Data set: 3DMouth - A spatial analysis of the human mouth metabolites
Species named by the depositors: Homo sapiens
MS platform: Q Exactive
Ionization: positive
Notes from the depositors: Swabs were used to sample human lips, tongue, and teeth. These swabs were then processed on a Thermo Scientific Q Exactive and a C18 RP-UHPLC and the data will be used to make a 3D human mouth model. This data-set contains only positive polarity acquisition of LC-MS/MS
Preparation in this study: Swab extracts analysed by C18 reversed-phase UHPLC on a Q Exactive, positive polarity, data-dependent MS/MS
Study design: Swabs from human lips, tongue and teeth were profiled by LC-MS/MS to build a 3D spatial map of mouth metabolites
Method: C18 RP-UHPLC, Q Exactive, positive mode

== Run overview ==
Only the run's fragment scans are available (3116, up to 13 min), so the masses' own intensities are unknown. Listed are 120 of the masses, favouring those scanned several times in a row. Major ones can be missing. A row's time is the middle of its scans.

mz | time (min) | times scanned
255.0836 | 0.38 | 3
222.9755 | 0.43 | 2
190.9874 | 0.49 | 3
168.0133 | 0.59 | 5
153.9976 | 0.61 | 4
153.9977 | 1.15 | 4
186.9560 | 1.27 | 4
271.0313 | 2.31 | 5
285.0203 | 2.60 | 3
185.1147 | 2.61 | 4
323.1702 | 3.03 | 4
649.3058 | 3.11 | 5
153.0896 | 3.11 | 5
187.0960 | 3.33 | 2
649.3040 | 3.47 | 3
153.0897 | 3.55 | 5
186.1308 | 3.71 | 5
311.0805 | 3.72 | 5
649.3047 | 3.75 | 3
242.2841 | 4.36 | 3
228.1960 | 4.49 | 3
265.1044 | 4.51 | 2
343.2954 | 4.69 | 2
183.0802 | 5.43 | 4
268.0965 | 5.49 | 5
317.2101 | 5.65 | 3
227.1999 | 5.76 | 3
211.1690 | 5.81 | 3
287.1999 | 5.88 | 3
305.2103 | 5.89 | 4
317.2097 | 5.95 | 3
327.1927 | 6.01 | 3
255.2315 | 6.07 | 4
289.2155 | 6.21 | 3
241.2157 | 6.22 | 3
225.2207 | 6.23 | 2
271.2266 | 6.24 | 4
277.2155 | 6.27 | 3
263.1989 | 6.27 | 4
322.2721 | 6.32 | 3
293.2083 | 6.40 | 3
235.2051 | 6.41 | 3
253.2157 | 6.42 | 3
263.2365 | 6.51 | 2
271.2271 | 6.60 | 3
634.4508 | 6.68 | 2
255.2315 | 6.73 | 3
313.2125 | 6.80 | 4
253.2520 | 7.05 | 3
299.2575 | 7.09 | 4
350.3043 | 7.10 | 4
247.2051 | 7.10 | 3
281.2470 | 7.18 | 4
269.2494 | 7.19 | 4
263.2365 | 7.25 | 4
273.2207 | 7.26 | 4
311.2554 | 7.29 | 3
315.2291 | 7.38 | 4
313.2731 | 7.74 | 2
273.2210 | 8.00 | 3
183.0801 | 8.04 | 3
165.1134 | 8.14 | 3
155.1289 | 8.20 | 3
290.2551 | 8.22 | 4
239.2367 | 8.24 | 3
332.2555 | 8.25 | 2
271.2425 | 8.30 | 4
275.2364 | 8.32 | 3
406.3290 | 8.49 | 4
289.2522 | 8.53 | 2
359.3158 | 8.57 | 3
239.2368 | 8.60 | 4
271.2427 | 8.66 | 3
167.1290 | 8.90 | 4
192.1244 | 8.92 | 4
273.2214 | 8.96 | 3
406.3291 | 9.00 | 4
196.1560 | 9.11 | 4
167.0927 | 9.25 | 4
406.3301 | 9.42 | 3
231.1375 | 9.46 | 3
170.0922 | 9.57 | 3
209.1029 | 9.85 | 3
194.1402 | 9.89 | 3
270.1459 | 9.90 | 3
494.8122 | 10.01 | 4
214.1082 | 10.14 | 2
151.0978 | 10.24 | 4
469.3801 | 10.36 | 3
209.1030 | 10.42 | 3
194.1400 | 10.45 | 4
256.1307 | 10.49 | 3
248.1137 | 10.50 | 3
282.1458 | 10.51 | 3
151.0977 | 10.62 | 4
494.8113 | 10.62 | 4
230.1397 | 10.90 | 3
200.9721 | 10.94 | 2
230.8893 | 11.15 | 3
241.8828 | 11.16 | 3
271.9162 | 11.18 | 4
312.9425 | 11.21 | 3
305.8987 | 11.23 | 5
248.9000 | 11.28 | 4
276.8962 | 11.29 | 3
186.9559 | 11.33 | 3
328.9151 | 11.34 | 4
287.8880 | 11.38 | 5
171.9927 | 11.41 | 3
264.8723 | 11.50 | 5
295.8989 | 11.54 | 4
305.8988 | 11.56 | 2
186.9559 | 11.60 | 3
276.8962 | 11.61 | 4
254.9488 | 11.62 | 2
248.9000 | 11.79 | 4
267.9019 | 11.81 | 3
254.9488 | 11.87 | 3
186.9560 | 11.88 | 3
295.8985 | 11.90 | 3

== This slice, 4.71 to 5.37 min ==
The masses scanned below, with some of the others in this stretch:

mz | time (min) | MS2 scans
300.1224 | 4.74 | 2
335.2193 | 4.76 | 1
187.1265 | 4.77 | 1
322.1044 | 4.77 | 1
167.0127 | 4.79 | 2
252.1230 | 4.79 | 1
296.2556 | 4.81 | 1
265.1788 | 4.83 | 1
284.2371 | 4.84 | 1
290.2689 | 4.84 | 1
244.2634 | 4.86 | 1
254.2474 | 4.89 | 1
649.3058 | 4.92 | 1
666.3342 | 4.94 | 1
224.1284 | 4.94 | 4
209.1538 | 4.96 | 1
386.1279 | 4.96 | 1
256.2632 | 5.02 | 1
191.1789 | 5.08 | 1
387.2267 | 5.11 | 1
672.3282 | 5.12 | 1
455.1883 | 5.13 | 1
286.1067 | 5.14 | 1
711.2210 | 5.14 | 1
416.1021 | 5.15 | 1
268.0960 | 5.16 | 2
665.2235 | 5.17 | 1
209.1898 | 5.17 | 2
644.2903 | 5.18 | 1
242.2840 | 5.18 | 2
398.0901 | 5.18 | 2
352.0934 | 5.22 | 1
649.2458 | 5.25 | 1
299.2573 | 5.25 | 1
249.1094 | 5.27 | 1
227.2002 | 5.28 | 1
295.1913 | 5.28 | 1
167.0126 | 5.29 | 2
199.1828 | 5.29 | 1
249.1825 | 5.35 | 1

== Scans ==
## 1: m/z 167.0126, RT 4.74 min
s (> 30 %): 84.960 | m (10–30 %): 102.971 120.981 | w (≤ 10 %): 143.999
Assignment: Reads as inorganic or metal-containing ion. Confidence 0.80.

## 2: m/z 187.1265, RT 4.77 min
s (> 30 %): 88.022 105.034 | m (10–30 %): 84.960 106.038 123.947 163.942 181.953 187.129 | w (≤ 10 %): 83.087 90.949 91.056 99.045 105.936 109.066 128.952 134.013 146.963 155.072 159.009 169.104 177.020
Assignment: Tentative composition C9H19N2S+. The call may need more than this one scan. Much of the strong signal is not assigned to this ion.

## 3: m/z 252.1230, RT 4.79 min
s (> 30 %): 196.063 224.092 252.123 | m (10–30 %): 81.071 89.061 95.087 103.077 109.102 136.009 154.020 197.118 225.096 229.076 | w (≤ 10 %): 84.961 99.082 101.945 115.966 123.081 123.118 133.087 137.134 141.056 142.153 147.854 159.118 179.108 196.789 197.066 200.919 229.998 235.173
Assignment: The ion is C13H18NO4+. A better scan would help confirm this.

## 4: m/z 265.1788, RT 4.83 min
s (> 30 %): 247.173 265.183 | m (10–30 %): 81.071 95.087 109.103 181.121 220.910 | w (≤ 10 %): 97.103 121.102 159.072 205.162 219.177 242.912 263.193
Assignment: By mass alone: 95.087 C7H11+, 81.071 C6H9+.

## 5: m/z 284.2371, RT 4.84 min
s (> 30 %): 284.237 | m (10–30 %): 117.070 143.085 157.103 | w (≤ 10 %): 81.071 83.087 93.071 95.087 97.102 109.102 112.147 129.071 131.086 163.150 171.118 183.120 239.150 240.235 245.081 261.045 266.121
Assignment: By mass alone: 171.118 C13H15+, 131.086 C10H11+, 129.071 C10H9+, 117.070 C9H9+, 109.102 C8H13+, 97.102 C7H13+, 93.071 C7H9+.

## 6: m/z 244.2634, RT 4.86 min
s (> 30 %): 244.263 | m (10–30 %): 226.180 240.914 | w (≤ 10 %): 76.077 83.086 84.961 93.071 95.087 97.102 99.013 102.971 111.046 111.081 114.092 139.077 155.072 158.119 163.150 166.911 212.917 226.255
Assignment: Precursor loses H2O to 226.255.

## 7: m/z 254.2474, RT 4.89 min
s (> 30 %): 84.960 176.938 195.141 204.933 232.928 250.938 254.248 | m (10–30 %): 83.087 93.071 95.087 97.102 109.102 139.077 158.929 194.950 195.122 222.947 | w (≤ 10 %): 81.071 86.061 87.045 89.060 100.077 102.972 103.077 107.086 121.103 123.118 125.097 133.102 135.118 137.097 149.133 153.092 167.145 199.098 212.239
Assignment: The ion is C16H32NO+. A better scan would help confirm this. Much of the strong signal is not assigned to this ion.

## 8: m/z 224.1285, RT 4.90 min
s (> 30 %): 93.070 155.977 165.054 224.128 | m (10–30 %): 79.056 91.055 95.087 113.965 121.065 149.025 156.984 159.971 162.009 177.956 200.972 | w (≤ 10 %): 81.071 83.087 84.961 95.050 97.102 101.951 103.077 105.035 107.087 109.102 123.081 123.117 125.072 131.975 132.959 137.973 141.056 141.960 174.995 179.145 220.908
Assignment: The ion is C12H18NO3+.

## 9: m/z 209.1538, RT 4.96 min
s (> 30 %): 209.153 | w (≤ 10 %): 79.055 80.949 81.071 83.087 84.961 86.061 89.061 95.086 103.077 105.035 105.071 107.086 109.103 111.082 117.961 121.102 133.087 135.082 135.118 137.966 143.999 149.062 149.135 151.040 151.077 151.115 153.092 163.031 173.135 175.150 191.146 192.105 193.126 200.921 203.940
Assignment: The ion is C13H21O2+. A better scan would help confirm this.

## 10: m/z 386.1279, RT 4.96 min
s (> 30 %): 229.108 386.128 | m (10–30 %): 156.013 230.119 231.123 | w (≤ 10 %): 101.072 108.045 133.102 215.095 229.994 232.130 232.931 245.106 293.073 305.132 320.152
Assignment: Ion C18H20N5O3S+, likely [M+H]+ of C18H19N5O3S; structure open.

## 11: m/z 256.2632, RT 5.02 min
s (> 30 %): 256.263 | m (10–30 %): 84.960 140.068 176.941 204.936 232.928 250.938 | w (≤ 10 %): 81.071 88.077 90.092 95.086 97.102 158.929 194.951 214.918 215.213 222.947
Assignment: The ion is C16H34NO+.

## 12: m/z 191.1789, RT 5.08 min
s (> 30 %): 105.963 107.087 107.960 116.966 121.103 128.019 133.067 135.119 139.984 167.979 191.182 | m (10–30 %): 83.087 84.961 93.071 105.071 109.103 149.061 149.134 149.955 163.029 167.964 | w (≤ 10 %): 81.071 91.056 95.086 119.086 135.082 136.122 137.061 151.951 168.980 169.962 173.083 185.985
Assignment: The ion is C14H23+. Another ion of the same compound would help confirm this. Much of the strong signal is not assigned to this ion.

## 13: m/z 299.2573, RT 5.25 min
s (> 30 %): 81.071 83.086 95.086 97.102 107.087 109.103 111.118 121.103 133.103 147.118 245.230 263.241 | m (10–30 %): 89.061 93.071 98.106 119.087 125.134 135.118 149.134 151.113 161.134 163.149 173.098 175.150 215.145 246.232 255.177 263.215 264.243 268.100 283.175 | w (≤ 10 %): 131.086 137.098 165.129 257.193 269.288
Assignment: Ion C18H35O3+, likely [M+H]+ of C18H34O3; structure open. Confidence 0.78.
Peak formulas, by exact mass: 163.149 C12H19+; 161.134 C12H17+; 149.134 C11H17+; 147.118 C11H15+; 135.118 C10H15+; 131.086 C10H11+; 125.134 C9H17+; 119.087 C9H11+; 111.118 C8H15+; 109.103 C8H13+; 107.087 C8H11+; 97.102 C7H13+; 95.086 C7H11+; 93.071 C7H9+; 83.086 C6H11+; 81.071 C6H9+
Possible structures for C18H34O3 [M+H]+ (probability): FA 18:1+1O, CCCCCCCCC1OC1CCCCCCCC(=O)O (30%); 10-Oxooctadecanoic acid, CCCCCCCCC(=O)CCCCCCCCC(=O)O (5%); 12-Oxooctadecanoic acid, CCCCCCC(=O)CCCCCCCCCCC(=O)O (4%); not listed (61%)

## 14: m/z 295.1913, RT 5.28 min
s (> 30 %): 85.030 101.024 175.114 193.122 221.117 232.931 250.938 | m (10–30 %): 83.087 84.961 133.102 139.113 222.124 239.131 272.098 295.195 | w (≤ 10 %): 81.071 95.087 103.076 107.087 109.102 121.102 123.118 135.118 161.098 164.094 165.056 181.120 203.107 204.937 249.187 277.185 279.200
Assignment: The ion is C17H27O4+.

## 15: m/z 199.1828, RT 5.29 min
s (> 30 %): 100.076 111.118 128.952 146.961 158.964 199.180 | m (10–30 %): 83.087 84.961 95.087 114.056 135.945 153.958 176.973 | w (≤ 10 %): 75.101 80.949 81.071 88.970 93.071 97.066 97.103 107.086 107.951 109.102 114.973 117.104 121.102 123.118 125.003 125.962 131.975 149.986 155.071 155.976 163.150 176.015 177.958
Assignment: By mass alone: 123.118 C9H15+, 109.102 C8H13+, 81.071 C6H9+.

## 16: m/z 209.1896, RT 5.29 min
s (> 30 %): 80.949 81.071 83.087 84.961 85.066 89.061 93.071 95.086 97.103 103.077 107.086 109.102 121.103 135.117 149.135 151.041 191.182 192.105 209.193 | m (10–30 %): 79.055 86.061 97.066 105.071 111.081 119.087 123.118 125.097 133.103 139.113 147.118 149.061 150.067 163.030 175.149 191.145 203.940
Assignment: The ion is C14H25O+.

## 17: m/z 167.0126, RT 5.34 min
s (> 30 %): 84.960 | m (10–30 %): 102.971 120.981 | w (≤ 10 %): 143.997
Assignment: Reads as inorganic or metal-containing ion. Confidence 0.80.

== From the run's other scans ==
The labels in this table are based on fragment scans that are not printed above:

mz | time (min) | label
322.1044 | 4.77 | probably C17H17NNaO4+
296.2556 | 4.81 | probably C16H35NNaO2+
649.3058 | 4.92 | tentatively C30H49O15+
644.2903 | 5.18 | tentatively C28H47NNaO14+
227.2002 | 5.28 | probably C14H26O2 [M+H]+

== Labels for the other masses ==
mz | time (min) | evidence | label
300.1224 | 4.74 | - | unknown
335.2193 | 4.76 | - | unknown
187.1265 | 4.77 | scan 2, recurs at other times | tentatively C9H19N2S+ (the spectrum may be mixed) (perhaps background, or a peak's tail)
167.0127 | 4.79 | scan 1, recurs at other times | probably an inorganic or metal-containing ion (perhaps background, or a peak's tail)
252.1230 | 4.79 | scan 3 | probably C13H18NO4+
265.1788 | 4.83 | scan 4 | unknown
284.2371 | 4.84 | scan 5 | unknown
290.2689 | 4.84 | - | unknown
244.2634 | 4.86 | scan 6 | unknown
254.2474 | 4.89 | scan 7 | probably C16H32NO+ (the spectrum may be mixed)
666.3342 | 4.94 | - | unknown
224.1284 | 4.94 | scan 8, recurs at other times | probably C12H18NO3+ (perhaps background, or a peak's tail)
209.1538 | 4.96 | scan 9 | probably C13H21O2+
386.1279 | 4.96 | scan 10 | probably C18H19N5O3S [M+H]+
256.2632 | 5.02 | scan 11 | probably C16H34NO+
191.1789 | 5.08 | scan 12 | probably C14H23+ (the spectrum may be mixed)
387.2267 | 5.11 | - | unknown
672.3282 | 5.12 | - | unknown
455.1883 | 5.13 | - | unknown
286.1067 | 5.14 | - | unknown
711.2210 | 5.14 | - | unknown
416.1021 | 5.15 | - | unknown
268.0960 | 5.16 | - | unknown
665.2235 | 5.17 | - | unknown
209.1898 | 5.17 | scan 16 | probably C14H25O+
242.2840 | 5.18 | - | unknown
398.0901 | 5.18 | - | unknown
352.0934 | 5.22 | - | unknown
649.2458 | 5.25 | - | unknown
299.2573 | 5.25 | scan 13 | probably C18H34O3 [M+H]+
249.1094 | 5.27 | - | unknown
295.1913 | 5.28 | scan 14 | probably C17H27O4+
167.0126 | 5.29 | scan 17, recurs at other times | probably an inorganic or metal-containing ion (perhaps background, or a peak's tail)
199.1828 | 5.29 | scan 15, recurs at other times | unknown (perhaps background, or a peak's tail)
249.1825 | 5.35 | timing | probably [M+Na]+ of the molecule that gives 227.2002 (C14H26O2)

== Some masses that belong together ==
- At 5.28 min, 2 masses probably come from one molecule, C14H26O2: 227.2002 [M+H]+ and 249.1825 [M+Na]+.